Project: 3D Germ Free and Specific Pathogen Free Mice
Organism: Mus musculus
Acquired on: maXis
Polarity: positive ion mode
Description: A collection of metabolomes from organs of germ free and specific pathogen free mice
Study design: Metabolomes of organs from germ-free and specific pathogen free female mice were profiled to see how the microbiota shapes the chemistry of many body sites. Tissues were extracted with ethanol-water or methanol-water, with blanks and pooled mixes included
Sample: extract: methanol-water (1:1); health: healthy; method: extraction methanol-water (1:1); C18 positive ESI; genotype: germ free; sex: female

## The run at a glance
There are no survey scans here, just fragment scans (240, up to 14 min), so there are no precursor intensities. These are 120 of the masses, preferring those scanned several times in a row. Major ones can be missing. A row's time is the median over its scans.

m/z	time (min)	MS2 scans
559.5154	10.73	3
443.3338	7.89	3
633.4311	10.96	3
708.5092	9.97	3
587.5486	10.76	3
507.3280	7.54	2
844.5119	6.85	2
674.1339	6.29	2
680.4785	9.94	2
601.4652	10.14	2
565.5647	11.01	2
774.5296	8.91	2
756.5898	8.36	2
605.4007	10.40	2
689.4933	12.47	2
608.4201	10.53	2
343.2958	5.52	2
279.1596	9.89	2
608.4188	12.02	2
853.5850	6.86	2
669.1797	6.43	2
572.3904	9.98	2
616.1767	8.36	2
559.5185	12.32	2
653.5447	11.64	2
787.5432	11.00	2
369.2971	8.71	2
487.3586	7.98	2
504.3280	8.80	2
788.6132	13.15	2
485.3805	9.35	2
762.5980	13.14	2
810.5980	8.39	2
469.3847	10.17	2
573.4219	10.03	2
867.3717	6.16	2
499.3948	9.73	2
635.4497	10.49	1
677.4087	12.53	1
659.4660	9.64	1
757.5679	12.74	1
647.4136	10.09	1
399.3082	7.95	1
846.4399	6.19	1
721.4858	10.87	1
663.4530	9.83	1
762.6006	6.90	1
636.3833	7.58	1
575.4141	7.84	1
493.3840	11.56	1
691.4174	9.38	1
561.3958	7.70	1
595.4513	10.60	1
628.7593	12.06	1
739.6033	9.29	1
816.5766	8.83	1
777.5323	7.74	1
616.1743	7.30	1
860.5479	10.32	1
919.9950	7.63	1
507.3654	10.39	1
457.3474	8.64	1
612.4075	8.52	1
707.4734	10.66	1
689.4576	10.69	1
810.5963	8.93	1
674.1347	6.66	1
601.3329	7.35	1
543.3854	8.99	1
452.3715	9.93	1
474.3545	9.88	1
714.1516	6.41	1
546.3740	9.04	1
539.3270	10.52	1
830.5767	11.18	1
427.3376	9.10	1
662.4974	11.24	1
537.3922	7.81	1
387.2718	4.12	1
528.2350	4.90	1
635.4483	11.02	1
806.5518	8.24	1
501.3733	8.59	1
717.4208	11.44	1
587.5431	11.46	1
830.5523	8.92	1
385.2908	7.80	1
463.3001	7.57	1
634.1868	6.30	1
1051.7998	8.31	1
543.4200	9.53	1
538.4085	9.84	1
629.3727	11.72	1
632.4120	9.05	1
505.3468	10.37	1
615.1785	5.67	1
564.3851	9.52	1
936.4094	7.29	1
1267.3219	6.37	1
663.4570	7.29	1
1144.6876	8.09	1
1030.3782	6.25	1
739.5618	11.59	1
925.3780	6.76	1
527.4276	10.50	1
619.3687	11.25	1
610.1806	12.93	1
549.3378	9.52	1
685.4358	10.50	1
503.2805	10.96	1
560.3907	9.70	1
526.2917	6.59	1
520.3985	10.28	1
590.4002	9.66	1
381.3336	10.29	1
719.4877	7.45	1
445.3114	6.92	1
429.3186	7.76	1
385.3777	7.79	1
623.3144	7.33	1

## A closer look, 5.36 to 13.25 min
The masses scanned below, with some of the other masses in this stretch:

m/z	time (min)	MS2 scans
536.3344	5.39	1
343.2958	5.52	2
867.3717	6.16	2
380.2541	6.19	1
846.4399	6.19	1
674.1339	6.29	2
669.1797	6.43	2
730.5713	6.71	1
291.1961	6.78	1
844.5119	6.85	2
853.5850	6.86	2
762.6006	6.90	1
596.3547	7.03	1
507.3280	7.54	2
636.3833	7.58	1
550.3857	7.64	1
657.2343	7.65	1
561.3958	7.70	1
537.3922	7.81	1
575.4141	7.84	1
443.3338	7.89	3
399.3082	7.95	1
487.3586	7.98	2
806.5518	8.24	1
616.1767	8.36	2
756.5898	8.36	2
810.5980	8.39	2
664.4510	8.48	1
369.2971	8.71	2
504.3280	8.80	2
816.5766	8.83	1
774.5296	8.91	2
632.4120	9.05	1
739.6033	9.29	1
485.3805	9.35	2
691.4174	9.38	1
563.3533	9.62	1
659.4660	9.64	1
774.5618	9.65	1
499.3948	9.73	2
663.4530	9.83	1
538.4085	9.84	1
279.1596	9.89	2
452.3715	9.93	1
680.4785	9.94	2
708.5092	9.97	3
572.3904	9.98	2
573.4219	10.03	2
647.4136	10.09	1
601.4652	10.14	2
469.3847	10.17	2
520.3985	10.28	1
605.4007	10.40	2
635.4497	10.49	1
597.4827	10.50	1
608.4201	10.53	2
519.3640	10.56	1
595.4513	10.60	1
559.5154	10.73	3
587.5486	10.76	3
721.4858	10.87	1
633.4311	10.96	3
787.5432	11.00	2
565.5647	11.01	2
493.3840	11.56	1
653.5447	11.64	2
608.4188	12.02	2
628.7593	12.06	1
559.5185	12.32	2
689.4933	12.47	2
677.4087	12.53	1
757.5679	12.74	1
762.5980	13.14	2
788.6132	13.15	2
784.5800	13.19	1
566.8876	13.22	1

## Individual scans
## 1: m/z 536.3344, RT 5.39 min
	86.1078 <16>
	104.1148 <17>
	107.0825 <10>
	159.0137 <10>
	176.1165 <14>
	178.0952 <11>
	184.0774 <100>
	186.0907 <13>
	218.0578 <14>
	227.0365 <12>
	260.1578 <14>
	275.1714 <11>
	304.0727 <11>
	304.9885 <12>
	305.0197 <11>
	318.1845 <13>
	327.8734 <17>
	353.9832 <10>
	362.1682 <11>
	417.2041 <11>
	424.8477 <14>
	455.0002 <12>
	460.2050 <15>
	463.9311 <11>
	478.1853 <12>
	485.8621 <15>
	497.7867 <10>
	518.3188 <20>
Ion formula probably C26H51NO8P+. Some main peaks are unassigned, so the spectrum may be mixed.

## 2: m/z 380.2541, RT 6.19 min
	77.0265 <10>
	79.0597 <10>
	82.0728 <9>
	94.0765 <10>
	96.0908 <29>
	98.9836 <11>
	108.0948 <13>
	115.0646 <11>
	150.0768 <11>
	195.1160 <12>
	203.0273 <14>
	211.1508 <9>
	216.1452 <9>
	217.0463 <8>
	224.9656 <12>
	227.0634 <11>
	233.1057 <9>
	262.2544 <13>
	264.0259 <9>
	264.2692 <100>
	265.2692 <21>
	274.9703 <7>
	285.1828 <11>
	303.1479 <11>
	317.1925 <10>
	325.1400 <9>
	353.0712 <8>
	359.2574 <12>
Ion formula probably C18H39NO5P+. Some main peaks are unassigned, so the spectrum may be mixed.

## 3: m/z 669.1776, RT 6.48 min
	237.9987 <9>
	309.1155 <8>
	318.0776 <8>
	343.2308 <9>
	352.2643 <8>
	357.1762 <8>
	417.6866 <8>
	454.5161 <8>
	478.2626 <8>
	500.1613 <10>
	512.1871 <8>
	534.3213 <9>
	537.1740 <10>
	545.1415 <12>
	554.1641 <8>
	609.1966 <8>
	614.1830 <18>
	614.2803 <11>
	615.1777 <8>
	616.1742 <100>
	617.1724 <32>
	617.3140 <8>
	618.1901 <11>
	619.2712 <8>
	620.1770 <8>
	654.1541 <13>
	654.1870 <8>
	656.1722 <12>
Ranked ion formulas (unconfirmed): C36H28F3N4O4S+ 0.08. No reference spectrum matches.

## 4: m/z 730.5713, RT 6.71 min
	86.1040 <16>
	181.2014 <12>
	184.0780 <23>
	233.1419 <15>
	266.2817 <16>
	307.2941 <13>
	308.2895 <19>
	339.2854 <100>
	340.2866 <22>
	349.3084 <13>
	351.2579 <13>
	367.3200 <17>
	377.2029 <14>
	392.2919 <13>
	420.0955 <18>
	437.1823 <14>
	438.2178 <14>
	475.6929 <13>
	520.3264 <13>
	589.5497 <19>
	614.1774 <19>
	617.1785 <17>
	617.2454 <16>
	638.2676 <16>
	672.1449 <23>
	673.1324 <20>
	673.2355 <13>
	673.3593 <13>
Ion formula probably C41H81NO7P+. Some main peaks are unassigned, so the spectrum may be mixed.

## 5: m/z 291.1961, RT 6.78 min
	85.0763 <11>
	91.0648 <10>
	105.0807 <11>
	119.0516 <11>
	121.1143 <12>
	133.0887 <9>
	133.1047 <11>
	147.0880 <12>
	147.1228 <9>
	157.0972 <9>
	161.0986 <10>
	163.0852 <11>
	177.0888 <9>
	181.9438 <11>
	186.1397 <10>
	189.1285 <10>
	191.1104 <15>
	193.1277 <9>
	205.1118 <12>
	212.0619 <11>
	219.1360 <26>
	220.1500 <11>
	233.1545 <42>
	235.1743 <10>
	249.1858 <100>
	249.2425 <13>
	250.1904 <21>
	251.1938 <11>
The ion is C18H27O3+. A better scan would help confirm this.

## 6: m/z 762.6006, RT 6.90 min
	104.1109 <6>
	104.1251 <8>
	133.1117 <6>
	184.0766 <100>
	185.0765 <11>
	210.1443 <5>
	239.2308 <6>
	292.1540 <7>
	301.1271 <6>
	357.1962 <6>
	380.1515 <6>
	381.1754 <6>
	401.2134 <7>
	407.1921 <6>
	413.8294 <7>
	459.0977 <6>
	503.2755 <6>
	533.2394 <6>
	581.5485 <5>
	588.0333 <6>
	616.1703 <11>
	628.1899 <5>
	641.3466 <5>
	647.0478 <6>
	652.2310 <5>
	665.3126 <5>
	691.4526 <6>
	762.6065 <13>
Likely the lipid PC 34:0 (C42H84NO8P, [M+H]+). Estimated probability 0.74.
Fragment ions:
  762.6065 C42H85NO8P+ (precursor)
  581.5485 C37H73O4+
  292.1540 C16H22NO4+
  184.0766 C12H10NO+

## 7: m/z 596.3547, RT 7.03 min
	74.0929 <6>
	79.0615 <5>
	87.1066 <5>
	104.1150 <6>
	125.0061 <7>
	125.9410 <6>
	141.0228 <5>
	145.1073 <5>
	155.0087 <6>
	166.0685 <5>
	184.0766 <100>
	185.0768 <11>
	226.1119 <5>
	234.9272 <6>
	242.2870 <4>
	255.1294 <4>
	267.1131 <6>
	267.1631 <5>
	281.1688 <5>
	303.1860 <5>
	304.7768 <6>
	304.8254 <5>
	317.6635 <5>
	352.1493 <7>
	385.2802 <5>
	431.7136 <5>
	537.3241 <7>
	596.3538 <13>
A weak lead: PC 20:1;O2, C28H54NO10P, [M+H]+. Estimated probability 0.57.
Fragment ions:
  596.3538 C28H55NO10P+ (precursor)
  267.1131 C14H20O3P+
  184.0766 C12H10NO+

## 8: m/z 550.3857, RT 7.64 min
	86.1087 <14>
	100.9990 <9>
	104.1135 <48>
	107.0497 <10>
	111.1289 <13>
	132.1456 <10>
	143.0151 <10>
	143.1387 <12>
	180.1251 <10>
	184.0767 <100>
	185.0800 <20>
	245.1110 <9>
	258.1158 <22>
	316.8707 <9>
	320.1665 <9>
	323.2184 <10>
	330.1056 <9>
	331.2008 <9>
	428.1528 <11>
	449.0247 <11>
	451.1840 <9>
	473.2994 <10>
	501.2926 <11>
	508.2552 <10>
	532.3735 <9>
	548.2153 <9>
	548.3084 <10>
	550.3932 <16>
The ion is C28H57NO7P+. Estimated probability 0.93. Likely class: Glycerophospholipids.
Fragment ions:
  550.3932 C28H57NO7P+ (precursor)
  532.3735 C28H55NO6P+ loss of H2O
  184.0767 C12H10NO+
  107.0497 C7H7O+
  100.9990 H6O4P+

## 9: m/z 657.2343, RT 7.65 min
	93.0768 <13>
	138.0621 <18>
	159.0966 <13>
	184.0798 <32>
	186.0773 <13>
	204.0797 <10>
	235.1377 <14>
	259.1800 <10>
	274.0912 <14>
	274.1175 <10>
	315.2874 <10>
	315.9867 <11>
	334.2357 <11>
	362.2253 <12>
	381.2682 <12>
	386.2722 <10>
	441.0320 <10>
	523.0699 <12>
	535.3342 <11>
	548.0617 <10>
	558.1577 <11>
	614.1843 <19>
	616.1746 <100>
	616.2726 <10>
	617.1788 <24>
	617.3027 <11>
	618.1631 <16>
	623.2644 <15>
Ion formula probably C25H41N2O18+. A better scan would help confirm this. Some main peaks are unassigned, so the spectrum may be mixed.

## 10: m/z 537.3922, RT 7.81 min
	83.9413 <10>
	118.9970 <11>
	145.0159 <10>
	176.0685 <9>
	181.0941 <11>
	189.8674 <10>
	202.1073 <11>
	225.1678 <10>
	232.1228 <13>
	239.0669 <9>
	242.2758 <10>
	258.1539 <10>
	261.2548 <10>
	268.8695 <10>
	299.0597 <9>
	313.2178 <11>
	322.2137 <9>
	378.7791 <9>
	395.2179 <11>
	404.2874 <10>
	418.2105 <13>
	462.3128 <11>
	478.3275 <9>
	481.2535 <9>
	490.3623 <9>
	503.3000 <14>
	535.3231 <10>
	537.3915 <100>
Ion formula probably C35H53O4+. A better scan would help confirm this.

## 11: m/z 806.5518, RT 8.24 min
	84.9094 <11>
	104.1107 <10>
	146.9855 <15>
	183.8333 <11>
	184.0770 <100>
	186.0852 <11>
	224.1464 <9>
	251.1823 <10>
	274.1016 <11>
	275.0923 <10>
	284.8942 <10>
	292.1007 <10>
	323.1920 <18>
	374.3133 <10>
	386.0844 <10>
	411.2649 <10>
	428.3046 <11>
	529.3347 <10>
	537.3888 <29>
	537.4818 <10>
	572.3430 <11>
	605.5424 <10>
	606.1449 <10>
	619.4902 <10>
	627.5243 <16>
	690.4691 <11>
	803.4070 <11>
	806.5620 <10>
Ion formula probably C42H81NO11P+.

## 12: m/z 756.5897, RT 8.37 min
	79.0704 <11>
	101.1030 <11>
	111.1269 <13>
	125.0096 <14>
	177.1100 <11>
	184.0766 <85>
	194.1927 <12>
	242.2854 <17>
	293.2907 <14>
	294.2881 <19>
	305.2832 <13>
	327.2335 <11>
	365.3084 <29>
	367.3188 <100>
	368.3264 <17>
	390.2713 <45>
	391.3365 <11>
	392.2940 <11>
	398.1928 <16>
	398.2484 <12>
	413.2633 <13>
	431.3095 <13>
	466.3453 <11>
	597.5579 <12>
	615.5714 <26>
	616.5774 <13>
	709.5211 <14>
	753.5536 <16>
The ion is C43H83NO7P+. Estimated probability 0.95.
Fragment ions:
  616.5774 C37H79NO3P+
  615.5714 C41H75O3+
  597.5579 C41H73O2+
  466.3453 C27H49NO3P+
  391.3365 C29H43+
  367.3188 C23H43O3+
  365.3084 C26H39N+•
  327.2335 C22H31O2+
  305.2832 C21H37O+
  242.2854 C16H36N+
  184.0766 C12H10NO+

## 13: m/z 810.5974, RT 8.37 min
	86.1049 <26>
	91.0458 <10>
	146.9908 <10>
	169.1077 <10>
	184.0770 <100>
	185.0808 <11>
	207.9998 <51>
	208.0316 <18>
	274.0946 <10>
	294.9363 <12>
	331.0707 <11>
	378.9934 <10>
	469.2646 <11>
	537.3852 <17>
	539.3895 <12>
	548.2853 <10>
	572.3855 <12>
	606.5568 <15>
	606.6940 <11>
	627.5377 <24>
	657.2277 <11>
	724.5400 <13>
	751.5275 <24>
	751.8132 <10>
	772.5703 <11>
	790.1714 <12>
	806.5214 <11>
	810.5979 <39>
Ion formula probably C46H85NO8P+.

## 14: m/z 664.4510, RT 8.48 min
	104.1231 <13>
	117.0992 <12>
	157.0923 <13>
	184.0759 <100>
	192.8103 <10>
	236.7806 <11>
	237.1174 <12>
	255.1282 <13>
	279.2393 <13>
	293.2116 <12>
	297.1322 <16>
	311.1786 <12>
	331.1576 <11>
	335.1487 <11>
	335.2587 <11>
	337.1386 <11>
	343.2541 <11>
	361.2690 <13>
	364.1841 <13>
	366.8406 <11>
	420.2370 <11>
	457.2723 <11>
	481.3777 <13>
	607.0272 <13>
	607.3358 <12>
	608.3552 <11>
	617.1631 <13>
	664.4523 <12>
Ion formula probably C34H67NO9P+. A better scan would help confirm this. Estimated probability 0.69.
Fragment ions:
  664.4523 C34H67NO9P+ (precursor)
  481.3777 C29H54O3P+
  420.2370 C16H39NO9P+
  335.2587 C21H35O3+
  335.1487 C18H23O6+
  297.1322 C15H21O6+
  293.2116 C18H29O3+
  184.0759 C12H10NO+

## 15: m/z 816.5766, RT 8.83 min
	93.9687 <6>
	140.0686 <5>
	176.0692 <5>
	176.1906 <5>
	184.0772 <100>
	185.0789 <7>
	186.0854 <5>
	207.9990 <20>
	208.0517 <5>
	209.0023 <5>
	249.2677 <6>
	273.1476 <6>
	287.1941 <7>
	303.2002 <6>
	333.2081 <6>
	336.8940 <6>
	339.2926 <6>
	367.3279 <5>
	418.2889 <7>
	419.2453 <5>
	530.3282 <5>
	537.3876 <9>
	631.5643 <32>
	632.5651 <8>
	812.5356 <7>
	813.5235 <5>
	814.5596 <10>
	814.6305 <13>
phosphatidylserine; PS 38:2; C44H82NO10P; [M+H]+.
Fragment ions:
  631.5643 C41H75O4+

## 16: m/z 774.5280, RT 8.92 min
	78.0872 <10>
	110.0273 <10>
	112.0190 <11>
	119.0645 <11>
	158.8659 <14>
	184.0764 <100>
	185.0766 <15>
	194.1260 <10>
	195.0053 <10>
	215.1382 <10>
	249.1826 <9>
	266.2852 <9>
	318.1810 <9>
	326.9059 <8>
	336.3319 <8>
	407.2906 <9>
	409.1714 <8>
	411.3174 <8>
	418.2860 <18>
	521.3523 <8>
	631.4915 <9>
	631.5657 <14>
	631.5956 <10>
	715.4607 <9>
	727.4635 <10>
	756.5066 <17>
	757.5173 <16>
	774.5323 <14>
Likely the lipid PS 35:2 (C41H76NO10P, [M+H]+). Estimated probability 0.74.
Fragment ions:
  774.5323 C41H77NO10P+ (precursor)
  631.4915 C39H67O6+
  407.2906 C21H44O5P+
  318.1810 C15H29NO4P+
  266.2852 C18H36N+
  195.0053 C5H8O6P+
  184.0764 C12H10NO+

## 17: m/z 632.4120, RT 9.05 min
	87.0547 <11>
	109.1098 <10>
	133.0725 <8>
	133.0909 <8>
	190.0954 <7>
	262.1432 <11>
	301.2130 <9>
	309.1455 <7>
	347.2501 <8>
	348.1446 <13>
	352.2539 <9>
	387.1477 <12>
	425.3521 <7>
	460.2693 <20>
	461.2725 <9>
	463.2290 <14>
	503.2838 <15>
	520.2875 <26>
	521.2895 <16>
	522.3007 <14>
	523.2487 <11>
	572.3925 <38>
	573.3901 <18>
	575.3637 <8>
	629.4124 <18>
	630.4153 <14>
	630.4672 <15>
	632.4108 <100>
Neutral losses: C2H4O2 to 572.3925. Small ions: 87.0547 C3H7N2O+. No confident formula. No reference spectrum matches.

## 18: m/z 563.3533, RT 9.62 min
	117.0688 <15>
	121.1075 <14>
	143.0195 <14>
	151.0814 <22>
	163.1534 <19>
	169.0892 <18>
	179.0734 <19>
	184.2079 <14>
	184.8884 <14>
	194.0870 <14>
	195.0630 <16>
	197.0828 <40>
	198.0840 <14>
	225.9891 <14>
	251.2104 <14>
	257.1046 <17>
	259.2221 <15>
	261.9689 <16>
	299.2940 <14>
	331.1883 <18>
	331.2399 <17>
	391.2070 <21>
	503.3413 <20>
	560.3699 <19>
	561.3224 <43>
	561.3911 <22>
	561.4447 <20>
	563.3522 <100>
Ion formula probably C30H52NaO8+. A better scan would help confirm this. Some main peaks are unassigned, so the spectrum may be mixed.

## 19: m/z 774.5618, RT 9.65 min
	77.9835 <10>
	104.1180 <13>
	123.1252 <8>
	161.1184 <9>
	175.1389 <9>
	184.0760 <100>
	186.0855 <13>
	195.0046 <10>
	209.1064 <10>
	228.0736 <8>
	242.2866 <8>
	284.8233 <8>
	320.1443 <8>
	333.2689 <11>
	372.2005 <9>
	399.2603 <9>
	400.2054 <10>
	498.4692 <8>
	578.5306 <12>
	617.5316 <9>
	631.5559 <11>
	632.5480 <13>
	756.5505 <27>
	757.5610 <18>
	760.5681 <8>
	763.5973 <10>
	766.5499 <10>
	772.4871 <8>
C42H81NO9P+; most likely C42H80NO9P as [M+H]+. No structure assigned. Estimated probability 0.90.
Fragment ions:
  757.5610 C42H80NO8P+•
  756.5505 C42H79NO8P+ loss of H2O
  498.4692 C34H60NO+
  195.0046 C5H8O6P+
  184.0760 C12H10NO+

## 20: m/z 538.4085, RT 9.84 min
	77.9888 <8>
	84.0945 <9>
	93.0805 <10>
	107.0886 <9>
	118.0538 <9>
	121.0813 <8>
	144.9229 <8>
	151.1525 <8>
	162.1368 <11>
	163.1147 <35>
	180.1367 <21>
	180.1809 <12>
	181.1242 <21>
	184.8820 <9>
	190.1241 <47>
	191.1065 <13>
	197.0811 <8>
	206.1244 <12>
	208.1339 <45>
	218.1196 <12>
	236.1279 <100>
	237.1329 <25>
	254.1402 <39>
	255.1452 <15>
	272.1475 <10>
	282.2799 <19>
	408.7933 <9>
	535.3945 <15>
The ion is C31H56NO6+. Estimated probability 0.93.
Structure candidates for C31H55NO6 [M+H]+, most likely first:
  15% Malyngamide E, CCCCCCCC(C)CC(CC=CCCC(=O)NC(COC)C(O)C1=CC(C)C(O)C(C)(C)C1=O)OC
  6% CCCCCCCC(C)CC(CC=CCCC(=O)NCC(O)(COC)C1=CC(C)C(O)C(C)(C)C1=O)OC
  79% other
Fragment ions:
  282.2799 C18H36NO+
  254.1402 C13H20NO4+
  236.1279 C13H18NO3+
  208.1339 C12H18NO2+
  197.0811 C10H13O4+
  191.1065 C12H15O2+

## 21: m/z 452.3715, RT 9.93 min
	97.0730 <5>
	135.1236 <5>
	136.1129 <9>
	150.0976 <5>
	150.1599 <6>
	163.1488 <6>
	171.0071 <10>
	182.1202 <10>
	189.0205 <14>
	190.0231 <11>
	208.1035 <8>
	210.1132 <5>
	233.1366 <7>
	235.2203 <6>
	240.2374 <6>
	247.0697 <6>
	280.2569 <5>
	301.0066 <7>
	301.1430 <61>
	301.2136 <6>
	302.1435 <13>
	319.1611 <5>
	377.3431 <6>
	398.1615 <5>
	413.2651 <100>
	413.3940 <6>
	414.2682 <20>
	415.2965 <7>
Small ions: 163.1488 C12H19+, 136.1129 C9H14N+. No confident formula. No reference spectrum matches.

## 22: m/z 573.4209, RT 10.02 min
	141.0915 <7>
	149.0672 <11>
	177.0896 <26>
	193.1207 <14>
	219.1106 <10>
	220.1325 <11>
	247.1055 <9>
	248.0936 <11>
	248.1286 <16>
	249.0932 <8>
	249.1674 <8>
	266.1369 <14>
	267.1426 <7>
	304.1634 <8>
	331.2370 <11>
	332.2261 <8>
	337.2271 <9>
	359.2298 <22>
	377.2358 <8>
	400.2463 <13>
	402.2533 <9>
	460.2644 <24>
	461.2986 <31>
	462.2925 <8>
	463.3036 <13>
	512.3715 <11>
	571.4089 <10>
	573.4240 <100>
Small ions: 141.0915 C8H13O2+. No confident formula. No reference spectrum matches.

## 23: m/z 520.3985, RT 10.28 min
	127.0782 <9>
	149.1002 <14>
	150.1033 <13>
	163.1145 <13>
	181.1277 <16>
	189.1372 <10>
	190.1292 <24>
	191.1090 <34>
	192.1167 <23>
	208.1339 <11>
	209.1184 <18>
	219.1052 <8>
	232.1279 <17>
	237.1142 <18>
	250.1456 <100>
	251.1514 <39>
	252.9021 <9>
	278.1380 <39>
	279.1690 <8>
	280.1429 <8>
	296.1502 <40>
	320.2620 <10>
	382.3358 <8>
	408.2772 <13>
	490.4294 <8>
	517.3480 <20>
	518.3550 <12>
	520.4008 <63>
Ion formula probably C31H54NO5+. A better scan would help confirm this.

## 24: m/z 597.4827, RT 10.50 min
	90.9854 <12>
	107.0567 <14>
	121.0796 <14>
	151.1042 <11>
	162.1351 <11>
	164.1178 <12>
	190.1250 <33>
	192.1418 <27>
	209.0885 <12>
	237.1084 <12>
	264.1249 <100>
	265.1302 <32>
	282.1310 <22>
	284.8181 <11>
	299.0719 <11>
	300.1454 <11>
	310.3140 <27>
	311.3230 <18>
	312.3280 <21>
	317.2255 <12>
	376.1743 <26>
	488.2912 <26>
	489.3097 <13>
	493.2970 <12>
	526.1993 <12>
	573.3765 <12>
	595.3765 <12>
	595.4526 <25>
Ion formula probably C34H65N2O6+. Another ion of the same compound would help confirm this. Some main peaks are unassigned, so the spectrum may be mixed.

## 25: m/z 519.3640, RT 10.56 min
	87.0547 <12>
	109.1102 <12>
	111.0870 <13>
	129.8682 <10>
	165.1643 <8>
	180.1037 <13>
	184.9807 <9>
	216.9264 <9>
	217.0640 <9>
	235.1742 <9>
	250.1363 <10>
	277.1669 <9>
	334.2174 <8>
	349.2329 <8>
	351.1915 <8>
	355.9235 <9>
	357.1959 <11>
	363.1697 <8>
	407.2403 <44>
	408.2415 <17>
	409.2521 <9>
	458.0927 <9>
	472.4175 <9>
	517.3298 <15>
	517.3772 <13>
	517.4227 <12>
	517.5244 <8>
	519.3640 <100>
Small ions: 165.1643 C12H21+, 87.0547 C3H7N2O+. No confident formula. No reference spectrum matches.

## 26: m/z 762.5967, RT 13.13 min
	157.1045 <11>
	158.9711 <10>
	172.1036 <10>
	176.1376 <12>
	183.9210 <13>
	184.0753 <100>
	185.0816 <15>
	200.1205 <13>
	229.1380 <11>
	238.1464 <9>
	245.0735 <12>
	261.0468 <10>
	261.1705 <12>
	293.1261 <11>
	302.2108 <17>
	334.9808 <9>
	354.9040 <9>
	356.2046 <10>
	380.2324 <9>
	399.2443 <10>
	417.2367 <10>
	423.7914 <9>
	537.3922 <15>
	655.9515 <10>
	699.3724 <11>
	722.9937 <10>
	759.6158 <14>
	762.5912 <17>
A weak lead: PC 34:0, C42H84NO8P, [M+H]+. Estimated probability 0.57.
Fragment ions:
  537.3922 C28H58O7P+
  302.2108 C19H28NO2+
  261.1705 C13H25O5+
  184.0753 C12H10NO+
  158.9711 C4H2NO4P+•

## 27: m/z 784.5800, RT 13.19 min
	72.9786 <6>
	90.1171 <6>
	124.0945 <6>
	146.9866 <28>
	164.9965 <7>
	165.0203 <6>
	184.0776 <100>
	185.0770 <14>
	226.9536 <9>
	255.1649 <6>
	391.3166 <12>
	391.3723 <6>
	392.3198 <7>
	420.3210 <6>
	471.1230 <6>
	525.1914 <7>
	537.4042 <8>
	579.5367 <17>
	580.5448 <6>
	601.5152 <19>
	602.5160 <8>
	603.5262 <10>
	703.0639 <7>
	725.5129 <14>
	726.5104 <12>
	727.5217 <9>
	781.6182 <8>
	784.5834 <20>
Appears at about the same time as scan 26, and the two masses fit one molecule, C42H84NO8P, as [M+H]+ there and [M+Na]+ here. The ion is then C42H84NNaO8P+.

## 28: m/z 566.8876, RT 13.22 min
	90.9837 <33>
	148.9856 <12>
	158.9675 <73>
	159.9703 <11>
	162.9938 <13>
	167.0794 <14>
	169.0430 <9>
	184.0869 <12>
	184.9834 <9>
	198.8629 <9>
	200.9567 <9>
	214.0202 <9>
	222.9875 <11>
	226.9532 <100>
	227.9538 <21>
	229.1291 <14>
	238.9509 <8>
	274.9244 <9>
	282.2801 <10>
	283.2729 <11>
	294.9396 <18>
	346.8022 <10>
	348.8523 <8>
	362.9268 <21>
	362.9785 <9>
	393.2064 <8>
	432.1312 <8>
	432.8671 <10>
Likely salt cluster ion. Estimated probability 0.65.

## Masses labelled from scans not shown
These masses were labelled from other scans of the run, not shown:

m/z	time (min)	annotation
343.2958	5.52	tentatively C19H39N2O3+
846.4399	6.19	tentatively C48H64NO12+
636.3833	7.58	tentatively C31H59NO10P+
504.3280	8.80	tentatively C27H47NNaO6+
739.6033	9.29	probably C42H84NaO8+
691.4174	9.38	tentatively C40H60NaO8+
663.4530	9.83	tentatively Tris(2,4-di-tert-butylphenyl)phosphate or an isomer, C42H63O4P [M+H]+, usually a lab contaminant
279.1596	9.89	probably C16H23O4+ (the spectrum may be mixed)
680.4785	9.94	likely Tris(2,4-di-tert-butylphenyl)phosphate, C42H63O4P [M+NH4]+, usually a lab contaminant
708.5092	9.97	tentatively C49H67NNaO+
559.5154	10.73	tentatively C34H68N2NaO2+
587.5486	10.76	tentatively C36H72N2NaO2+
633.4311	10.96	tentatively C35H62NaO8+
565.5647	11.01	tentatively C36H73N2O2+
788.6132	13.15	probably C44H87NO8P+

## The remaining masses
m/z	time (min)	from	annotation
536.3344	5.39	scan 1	tentatively C26H51NO8P+ (the spectrum may be mixed)
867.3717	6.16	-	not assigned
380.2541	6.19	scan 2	tentatively C18H39NO5P+ (the spectrum may be mixed)
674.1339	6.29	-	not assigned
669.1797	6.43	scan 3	not assigned
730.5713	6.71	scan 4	tentatively C41H81NO7P+ (the spectrum may be mixed)
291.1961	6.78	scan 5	probably C18H27O3+
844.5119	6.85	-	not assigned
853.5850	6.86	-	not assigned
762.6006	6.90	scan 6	likely PC 34:0, C42H84NO8P [M+H]+
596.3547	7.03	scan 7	tentatively PC 20:1;O2, C28H54NO10P [M+H]+
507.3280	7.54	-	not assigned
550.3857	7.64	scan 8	C28H57NO7P+
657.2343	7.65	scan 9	tentatively C25H41N2O18+ (the spectrum may be mixed)
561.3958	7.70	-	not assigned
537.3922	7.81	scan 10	tentatively C35H53O4+
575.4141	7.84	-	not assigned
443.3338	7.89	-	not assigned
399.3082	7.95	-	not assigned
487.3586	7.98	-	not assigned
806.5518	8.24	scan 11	tentatively C42H81NO11P+
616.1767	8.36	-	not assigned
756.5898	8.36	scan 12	C43H83NO7P+
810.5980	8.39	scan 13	tentatively C46H85NO8P+
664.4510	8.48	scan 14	tentatively C34H67NO9P+
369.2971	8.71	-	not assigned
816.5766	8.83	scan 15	PS 38:2, C44H82NO10P [M+H]+
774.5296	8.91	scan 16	likely PS 35:2, C41H76NO10P [M+H]+
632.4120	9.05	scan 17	not assigned
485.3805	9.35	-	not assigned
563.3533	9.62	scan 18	tentatively C30H52NaO8+ (the spectrum may be mixed)
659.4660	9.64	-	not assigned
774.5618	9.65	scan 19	probably C42H80NO9P [M+H]+
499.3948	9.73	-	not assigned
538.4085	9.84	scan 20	C31H56NO6+
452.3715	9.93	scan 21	not assigned
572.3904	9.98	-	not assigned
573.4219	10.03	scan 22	not assigned
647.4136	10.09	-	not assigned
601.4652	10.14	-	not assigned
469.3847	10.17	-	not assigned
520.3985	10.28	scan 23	tentatively C31H54NO5+
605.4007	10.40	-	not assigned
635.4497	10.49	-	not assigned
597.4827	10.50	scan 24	tentatively C34H65N2O6+ (the spectrum may be mixed)
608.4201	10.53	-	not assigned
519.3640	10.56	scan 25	not assigned
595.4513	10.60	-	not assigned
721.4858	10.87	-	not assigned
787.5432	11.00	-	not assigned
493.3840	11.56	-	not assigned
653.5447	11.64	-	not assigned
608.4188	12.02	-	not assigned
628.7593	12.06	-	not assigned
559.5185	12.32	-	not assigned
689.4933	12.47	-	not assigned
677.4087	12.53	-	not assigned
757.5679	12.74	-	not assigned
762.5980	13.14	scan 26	tentatively PC 34:0, C42H84NO8P [M+H]+
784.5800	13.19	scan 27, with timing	probably [M+Na]+ of the molecule that gives 762.5980 (tentatively PC 34:0)
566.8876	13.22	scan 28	probably a salt cluster ion

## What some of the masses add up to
- At 13.14 min, 2 masses probably come from one molecule, tentatively PC 34:0 (C42H84NO8P): 762.5980 [M+H]+ and 784.5800 [M+Na]+.